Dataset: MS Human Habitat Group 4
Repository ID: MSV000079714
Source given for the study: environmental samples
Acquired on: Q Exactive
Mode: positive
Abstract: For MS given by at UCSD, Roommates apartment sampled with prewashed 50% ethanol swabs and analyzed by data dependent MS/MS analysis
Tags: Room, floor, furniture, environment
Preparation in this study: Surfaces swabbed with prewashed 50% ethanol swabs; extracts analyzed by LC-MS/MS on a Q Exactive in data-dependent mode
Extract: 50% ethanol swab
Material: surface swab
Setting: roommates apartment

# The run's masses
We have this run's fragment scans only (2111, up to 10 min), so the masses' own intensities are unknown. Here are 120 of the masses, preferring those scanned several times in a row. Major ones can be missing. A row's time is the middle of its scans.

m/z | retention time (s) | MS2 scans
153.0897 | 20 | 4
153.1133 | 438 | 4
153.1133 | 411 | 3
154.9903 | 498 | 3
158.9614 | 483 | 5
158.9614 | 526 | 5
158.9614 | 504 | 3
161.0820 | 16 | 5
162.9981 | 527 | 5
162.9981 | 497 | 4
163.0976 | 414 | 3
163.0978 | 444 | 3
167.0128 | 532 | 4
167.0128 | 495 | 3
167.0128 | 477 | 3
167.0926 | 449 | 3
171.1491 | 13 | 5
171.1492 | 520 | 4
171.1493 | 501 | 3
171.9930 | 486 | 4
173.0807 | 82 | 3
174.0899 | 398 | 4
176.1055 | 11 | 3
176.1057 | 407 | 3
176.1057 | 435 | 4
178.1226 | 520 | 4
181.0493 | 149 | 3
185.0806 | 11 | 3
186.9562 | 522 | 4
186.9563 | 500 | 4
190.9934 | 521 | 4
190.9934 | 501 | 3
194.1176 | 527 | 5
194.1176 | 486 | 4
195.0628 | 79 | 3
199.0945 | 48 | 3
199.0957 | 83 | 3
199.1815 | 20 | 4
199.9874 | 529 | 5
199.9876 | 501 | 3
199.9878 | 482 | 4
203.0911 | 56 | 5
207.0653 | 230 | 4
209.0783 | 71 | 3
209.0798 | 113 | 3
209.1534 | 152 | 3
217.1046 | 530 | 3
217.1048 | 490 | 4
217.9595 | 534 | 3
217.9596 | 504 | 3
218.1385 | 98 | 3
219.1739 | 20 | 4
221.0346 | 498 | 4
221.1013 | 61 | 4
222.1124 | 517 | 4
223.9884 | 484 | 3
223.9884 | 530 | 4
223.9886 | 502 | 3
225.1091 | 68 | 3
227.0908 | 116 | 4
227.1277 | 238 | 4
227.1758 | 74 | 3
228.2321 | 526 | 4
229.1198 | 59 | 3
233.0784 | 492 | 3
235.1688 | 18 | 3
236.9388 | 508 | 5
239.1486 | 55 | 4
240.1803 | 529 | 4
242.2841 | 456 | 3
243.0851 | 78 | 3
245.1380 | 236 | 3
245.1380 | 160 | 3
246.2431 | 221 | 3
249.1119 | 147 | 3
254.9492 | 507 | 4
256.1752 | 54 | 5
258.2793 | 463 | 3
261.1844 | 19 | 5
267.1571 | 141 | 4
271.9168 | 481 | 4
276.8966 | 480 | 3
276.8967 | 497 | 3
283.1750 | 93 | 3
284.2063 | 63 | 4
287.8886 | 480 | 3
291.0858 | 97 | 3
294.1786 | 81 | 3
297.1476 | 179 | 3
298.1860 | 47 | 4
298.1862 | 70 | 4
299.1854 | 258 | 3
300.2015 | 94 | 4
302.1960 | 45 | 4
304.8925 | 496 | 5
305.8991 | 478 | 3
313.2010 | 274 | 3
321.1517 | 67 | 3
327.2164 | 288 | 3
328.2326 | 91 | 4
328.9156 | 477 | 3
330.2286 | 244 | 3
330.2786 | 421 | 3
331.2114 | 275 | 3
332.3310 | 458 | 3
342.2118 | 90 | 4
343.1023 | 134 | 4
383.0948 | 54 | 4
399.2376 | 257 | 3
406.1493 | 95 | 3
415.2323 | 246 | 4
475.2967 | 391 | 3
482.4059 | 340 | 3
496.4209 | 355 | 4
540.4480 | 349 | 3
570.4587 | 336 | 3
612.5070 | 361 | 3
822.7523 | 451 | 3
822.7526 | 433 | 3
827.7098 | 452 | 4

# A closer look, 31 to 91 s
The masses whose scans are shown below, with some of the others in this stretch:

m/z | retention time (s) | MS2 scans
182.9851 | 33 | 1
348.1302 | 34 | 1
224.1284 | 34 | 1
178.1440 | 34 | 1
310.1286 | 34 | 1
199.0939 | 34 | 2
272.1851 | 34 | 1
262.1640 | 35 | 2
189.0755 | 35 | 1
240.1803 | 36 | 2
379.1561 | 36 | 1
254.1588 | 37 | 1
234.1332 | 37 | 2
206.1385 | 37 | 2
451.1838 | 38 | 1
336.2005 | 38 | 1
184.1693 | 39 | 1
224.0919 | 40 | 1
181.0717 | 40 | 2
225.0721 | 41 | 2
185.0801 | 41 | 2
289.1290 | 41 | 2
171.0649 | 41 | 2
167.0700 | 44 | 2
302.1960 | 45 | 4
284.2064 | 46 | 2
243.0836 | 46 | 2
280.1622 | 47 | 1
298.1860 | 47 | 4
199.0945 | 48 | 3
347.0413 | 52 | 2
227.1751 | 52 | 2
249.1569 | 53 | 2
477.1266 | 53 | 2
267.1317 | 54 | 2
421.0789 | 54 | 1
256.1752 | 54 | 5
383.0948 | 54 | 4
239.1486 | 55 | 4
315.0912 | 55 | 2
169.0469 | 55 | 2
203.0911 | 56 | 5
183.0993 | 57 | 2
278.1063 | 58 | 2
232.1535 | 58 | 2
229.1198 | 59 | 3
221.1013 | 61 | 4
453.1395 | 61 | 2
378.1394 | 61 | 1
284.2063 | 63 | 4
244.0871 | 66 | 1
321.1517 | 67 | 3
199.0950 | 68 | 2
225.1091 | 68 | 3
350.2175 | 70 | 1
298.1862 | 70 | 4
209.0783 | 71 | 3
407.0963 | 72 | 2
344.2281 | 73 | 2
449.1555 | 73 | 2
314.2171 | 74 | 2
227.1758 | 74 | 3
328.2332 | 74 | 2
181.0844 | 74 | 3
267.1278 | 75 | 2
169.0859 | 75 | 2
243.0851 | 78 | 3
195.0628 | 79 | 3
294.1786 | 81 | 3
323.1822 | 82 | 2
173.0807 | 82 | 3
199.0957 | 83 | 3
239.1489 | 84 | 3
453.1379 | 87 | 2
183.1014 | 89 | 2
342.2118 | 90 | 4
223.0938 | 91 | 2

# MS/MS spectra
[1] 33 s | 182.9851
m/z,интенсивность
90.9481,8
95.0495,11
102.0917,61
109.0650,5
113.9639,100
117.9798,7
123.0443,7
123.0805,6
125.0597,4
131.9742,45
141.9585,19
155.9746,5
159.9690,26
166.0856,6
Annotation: Reads as iron adduct ion (FeC5H7N2O2+). (p = 0.70)

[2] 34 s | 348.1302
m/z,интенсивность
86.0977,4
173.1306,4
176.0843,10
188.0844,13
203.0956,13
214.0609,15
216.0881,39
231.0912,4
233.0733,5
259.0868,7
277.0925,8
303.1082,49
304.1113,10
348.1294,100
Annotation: Likely Kinetin Riboside, OCC1OC(n2cnc3c(NCc4ccco4)ncnc32)C(O)C1O (C15H17N5O5, [M+H]+). This scan alone may not settle the call. (p = 0.79).
Chance of each structure for C15H17N5O5 [M+H]+:
0.79 Kinetin Riboside, OCC1OC(n2cnc3c(NCc4ccco4)ncnc32)C(O)C1O
0.21 something else
Fragment ions:
176.0843 C11H12O2+•
188.0844 C12H12O2+•
214.0609 C11H8N3O2+
216.0881 C10H10N5O+
277.0925 C12H13N4O4+
303.1082 C14H15N4O4+
348.1294 C15H18N5O5+ (precursor)

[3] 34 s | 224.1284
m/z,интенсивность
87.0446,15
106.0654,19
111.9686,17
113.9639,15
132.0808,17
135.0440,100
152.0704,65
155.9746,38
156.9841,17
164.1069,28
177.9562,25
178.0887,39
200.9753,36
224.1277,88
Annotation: Composition C12H18NO3+; not identified further. (p = 0.95).
Fragment ions:
87.0446 C4H7O2+
106.0654 C7H8N+
132.0808 C9H10N+
135.0440 C8H7O2+
152.0704 C8H10NO2+
164.1069 C10H14NO+
224.1277 C12H18NO3+ (precursor)

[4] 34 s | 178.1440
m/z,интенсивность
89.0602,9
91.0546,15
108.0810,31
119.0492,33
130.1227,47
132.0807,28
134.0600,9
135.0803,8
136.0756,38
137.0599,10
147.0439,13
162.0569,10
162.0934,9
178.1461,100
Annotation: Fragments with one fitting formula: 130.1227 C7H16NO+, 89.0602 C4H9O2+. Possible markers: 89.0602 (polyethylene glycol unit).

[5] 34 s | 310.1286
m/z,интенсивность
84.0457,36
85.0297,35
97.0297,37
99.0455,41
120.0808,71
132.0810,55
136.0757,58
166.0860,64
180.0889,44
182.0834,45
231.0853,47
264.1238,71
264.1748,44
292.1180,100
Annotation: Precursor loses H2O to 292.1180, CH2O2 to 264.1238. Fragments with one fitting formula: 136.0757 C8H10NO+, 132.0810 C9H10N+, 120.0808 C8H10N+. Possible markers: 136.0757 (tyrosine immonium), 120.0808 (phenylalanine immonium).

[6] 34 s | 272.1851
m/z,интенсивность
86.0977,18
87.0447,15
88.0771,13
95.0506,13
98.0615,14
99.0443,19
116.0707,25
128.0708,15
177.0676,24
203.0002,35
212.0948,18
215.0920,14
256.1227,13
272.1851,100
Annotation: Best ion formula, uncertain: C14H26NO4+.

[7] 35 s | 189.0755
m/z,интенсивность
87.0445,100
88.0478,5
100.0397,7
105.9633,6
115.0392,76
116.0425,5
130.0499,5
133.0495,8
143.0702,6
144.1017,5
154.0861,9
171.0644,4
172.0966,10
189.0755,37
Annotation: Composition C8H13O5+; not identified further. (p = 0.99).
Fragment ions:
87.0445 C4H7O2+
115.0392 C5H7O3+
133.0495 C5H9O4+
143.0702 C7H11O3+
171.0644 C8H11O4+
189.0755 C8H13O5+ (precursor)

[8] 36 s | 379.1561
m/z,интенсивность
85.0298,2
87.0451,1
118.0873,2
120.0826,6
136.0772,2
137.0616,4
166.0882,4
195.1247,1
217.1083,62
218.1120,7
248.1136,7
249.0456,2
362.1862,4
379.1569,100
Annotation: Ion C14H28NaO10+, likely [M+Na]+ of C14H28O10; structure open. (p = 0.87).
Chance of each structure for C14H28O10 [M+Na]+:
0.48 OCCOCCOCCOCCOC1OC(CO)C(O)C(O)C1O
0.52 something else
Fragment ions:
217.1083 C10H17O5+
379.1569 C14H28NaO10+ (precursor)

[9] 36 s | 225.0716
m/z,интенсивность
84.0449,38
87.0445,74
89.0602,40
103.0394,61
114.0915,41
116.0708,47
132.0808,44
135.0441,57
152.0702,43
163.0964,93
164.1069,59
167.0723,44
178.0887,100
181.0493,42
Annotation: Fragments with one fitting formula: 87.0445 C4H7O2+, 84.0449 C4H6NO+. Possible markers: 84.0449 (glutamate or glutamine fragment).

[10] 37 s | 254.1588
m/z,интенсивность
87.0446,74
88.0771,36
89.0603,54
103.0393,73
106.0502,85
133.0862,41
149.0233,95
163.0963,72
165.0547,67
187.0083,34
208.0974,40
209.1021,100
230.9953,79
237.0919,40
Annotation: Composition C10H24NO6+; not identified further. This scan alone may not settle the call.

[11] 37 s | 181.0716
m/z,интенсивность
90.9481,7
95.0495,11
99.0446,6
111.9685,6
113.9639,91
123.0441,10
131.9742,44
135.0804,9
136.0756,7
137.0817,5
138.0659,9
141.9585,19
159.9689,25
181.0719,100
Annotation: Best ion formula, uncertain: C7H9N4O2+. Much of the strong signal is not assigned to this ion.

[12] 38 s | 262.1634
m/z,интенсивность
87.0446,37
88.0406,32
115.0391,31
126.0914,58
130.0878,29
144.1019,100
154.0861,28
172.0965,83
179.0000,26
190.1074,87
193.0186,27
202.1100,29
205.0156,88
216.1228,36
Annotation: Precursor loses C2H6O to 216.1228. Fragments with one fitting formula: 144.1019 C7H14NO2+, 126.0914 C7H12NO+, 115.0391 C5H7O3+.

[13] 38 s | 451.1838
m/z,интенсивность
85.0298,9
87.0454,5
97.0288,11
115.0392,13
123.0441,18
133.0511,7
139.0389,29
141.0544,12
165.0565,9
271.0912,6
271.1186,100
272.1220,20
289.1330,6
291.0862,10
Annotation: Fragments with one fitting formula: 133.0511 C6H5N4+, 123.0441 C7H7O2+, 115.0392 C5H7O3+, 97.0288 C5H5O2+.

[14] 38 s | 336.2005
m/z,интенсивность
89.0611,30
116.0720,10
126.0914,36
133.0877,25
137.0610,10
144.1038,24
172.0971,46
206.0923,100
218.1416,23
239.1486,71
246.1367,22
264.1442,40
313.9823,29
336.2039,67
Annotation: Fragments with one fitting formula: 172.0971 C8H14NO3+, 126.0914 C7H12NO+.

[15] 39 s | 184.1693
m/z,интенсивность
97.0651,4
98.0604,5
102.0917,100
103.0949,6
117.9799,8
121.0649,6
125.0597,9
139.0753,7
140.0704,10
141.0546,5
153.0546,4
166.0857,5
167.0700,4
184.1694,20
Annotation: Ion C11H22NO+, likely [M+H]+ of C11H21NO; structure open. (p = 0.75).
Fragment ions:
97.0651 C6H9O+
98.0604 C5H8NO+
102.0917 C5H12NO+
184.1694 C11H22NO+ (precursor)

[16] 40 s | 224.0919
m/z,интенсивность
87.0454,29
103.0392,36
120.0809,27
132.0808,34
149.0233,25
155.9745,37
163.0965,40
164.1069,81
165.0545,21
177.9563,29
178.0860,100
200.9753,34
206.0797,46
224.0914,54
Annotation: Composition C11H14NO4+; not identified further. (p = 0.97).
Fragment ions:
103.0392 C4H7O3+
120.0809 C8H10N+
132.0808 C9H10N+
149.0233 C8H5O3+
165.0545 C9H9O3+
178.0860 C10H12NO2+
224.0914 C11H14NO4+ (precursor)

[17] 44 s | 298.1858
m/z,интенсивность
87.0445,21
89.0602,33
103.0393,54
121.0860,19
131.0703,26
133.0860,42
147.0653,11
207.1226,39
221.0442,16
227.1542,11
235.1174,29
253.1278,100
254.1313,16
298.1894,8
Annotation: Ion C12H28NO7+, likely [M+NH4]+ of C12H24O7; structure open. (p = 0.95). Likely class: Carboxylic acids and derivatives.
Chance of each structure for C12H24O7 [M+NH4]+:
0.48 CCOC(=O)COCCOCCOCCOCCO
0.52 something else
Fragment ions:
87.0445 C4H7O2+
89.0602 C4H9O2+
103.0393 C4H7O3+
121.0860 C5H13O3+
131.0703 C6H11O3+
147.0653 C6H11O4+
207.1226 C9H19O5+
235.1174 C10H19O6+
253.1278 C10H21O7+
298.1894 C12H28NO7+ (precursor)

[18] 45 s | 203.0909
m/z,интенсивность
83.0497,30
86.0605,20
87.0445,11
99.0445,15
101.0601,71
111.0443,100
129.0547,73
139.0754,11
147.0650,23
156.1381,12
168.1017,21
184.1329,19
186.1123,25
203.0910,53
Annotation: Composition C9H15O5+; not identified further. (p = 0.98).
Fragment ions:
83.0497 C5H7O+
87.0445 C4H7O2+
99.0445 C5H7O2+
101.0601 C5H9O2+
111.0443 C6H7O2+
129.0547 C6H9O3+
139.0754 C8H11O2+
147.0650 C6H11O4+
203.0910 C9H15O5+ (precursor)

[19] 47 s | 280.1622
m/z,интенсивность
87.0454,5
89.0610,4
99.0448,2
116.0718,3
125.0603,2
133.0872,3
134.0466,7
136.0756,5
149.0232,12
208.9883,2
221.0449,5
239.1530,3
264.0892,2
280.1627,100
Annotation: Fragments with one fitting formula: 125.0603 C7H9O2+, 99.0448 C5H7O2+.

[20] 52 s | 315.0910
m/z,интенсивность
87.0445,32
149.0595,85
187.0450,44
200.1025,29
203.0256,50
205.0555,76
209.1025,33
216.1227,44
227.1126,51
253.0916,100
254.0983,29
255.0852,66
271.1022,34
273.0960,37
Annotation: Precursor loses CO2 to 271.1022. Fragments with one fitting formula: 87.0445 C4H7O2+. Formula candidates: C9H16N4NaO7+, score 0.21.

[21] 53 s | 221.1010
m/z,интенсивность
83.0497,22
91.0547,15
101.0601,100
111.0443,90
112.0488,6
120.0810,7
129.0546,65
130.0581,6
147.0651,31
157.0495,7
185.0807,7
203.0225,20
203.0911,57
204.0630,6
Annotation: Ion C9H17O6+, likely [M+H]+ of C9H16O6; structure open. (p = 0.98).
Chance of each structure for C9H16O6 [M+H]+:
0.16 6-(2,3-dihydroxypropoxy)-6-oxohexanoic acid, O=C(O)CCCCC(=O)OCC(O)CO
0.04 6-(1,3-dihydroxypropan-2-yloxy)-6-oxohexanoic acid, O=C(O)CCCCC(=O)OC(CO)CO
0.80 something else
Fragment ions:
83.0497 C5H7O+
91.0547 C7H7+
101.0601 C5H9O2+
111.0443 C6H7O2+
129.0546 C6H9O3+
147.0651 C6H11O4+
157.0495 C7H9O4+
185.0807 C9H13O4+
203.0911 C9H15O5+

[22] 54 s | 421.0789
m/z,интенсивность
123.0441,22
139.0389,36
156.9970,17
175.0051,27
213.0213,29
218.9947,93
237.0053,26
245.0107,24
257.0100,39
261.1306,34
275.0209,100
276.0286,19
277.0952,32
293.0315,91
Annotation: Precursor loses C6H10O4 to 275.0209. Fragments with one fitting formula: 123.0441 C7H7O2+.

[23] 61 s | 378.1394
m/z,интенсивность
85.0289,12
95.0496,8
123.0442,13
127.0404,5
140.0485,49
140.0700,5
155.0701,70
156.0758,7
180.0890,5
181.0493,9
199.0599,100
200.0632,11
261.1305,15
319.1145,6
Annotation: Likely Glucosyringic acid, COc1cc(C(=O)O)cc(OC)c1OC1OC(CO)C(O)C(O)C1O or a close isomer (C15H20O10, [M+NH4]+). (p = 0.86). Likely class: Tannins. This scan alone may not settle the call.
Chance of each structure for C15H20O10 [M+NH4]+:
0.32 Glucosyringic acid, COc1cc(C(=O)O)cc(OC)c1OC1OC(CO)C(O)C(O)C1O
0.16 Benzoic acid + 1O, 2MeO, O-Hex, COc1cc(C(=O)OC2OC(CO)C(O)C(O)C2O)cc(OC)c1O
0.52 something else
Fragment ions:
85.0289 C4H5O2+
95.0496 C6H7O+
123.0442 C7H7O2+
155.0701 C8H11O3+
181.0493 C9H9O4+
199.0599 C9H11O5+

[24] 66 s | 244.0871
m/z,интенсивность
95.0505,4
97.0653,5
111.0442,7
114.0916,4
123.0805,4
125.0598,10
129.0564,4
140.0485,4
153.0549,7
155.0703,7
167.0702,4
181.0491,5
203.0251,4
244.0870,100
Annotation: Fragments with one fitting formula: 97.0653 C6H9O+.

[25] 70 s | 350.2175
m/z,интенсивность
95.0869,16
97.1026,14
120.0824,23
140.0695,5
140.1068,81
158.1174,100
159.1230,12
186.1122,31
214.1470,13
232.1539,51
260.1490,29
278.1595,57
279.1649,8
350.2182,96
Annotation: Formula candidates: C16H32NO7+, score 0.92. The first would be C16H31NO7 as [M+H]+. Assuming C16H32NO7+: assigned product ions: 278.1595 C12H24NO6+, 260.1490 C12H22NO5+, 232.1539 C11H22NO4+, 186.1122 C9H16NO3+, 158.1174 C8H16NO2+, 140.1068 C8H14NO+.

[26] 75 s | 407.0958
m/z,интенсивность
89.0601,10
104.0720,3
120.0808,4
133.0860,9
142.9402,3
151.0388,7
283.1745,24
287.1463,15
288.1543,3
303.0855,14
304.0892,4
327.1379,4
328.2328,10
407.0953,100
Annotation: Fragments with one fitting formula: 120.0808 C8H10N+, 89.0601 C4H9O2+. Possible markers: 120.0808 (phenylalanine immonium), 89.0601 (polyethylene glycol unit).

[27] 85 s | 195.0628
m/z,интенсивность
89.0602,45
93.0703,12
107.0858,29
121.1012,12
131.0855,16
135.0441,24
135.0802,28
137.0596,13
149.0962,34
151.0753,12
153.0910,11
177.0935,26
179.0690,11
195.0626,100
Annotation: Composition C8H12NaO4+; not identified further. This ion alone may not settle the call.

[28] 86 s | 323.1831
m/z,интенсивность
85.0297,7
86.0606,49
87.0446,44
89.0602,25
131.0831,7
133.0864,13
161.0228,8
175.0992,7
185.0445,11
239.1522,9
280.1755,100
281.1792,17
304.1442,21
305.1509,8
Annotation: Fragments with one fitting formula: 89.0602 C4H9O2+, 87.0446 C4H7O2+, 86.0606 C4H8NO+. Possible markers: 89.0602 (polyethylene glycol unit).

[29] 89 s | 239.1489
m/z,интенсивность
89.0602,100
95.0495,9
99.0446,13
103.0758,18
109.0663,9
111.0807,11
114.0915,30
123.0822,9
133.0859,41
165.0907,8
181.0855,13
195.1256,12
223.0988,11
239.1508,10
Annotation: Tentatively pentaethylene glycol, OCCOCCOCCOCCOCCO or a related isomer (C10H22O6, [M+H]+). (p = 0.59).
Chance of each structure for C10H22O6 [M+H]+:
0.43 pentaethylene glycol, OCCOCCOCCOCCOCCO
0.57 something else
Fragment ions:
89.0602 C4H9O2+
95.0495 C6H7O+
99.0446 C5H7O2+
103.0758 C5H11O2+
111.0807 C7H11O+
239.1508 C10H23O6+ (precursor)

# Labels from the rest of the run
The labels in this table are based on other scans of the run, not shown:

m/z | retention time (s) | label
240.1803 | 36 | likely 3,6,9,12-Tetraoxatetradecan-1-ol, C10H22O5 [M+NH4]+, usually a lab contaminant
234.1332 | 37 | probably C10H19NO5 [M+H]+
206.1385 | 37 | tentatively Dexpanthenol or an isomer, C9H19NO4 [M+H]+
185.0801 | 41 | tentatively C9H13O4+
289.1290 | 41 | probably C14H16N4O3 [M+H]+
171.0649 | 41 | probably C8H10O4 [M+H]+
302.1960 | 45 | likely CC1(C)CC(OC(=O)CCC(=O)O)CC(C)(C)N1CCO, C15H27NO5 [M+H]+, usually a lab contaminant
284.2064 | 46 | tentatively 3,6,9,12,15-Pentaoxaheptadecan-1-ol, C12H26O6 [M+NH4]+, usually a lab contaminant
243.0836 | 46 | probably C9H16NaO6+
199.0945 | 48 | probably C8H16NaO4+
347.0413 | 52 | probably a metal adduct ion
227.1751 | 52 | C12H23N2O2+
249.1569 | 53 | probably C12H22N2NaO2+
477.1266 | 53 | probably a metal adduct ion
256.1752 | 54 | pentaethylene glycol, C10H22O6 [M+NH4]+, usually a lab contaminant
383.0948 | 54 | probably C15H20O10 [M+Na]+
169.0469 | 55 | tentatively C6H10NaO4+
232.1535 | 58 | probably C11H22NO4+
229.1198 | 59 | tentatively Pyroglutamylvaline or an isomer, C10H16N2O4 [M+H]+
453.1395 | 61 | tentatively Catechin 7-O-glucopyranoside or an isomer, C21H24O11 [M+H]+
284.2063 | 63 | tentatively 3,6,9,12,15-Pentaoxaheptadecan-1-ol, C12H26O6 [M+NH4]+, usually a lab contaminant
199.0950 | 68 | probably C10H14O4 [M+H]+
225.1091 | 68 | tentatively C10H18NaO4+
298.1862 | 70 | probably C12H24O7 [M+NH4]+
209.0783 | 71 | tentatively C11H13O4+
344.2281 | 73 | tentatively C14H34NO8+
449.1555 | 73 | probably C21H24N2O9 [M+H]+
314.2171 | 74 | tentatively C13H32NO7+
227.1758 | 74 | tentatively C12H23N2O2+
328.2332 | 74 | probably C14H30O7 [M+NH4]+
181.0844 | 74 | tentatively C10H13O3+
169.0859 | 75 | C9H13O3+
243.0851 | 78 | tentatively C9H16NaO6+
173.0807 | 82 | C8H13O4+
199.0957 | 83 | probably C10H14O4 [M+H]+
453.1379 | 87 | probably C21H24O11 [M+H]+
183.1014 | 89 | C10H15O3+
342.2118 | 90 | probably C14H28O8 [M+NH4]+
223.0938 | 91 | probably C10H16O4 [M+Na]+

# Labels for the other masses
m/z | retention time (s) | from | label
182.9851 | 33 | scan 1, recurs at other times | probably an iron adduct ion (perhaps background, or a peak's tail)
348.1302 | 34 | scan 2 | likely Kinetin Riboside, C15H17N5O5 [M+H]+
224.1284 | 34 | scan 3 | C12H18NO3+
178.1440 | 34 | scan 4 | not assigned
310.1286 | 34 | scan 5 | not assigned
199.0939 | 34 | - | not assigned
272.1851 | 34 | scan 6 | tentatively C14H26NO4+
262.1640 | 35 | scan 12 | not assigned
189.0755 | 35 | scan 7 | C8H13O5+
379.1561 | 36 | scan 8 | probably C14H28O10 [M+Na]+
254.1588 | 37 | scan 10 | probably C10H24NO6+
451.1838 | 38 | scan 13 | not assigned
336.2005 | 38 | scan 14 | not assigned
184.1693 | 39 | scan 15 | probably C11H21NO [M+H]+
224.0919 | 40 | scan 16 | C11H14NO4+
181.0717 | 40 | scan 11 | tentatively C7H9N4O2+ (the spectrum may be mixed)
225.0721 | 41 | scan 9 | not assigned
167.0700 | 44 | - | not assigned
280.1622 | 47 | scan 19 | not assigned
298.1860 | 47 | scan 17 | probably C12H24O7 [M+NH4]+
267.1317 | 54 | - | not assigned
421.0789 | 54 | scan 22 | not assigned
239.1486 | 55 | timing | probably [M+H]+ of the molecule that gives 256.1752 (pentaethylene glycol), usually a lab contaminant
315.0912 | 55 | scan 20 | not assigned
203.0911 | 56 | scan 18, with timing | probably [M+H-H2O]+ of the molecule that gives 221.1013 (C9H16O6)
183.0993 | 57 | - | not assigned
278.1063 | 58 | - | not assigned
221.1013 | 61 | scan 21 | probably C9H16O6 [M+H]+
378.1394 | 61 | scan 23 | likely Glucosyringic acid or an isomer, C15H20O10 [M+NH4]+
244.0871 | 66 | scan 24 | not assigned
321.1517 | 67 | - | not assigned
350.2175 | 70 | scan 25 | not assigned
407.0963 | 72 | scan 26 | not assigned
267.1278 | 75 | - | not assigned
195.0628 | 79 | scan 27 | probably C8H12NaO4+
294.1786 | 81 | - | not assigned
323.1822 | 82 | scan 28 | not assigned
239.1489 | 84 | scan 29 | tentatively pentaethylene glycol or an isomer, C10H22O6 [M+H]+, usually a lab contaminant

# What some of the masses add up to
- At 54 s, 2 masses probably come from one molecule, pentaethylene glycol (C10H22O6), usually a lab contaminant: 256.1752 [M+NH4]+ and 239.1486 [M+H]+.
- At 61 s, 2 masses probably come from one molecule, C9H16O6: 221.1013 [M+H]+ and 203.0911 [M+H-H2O]+.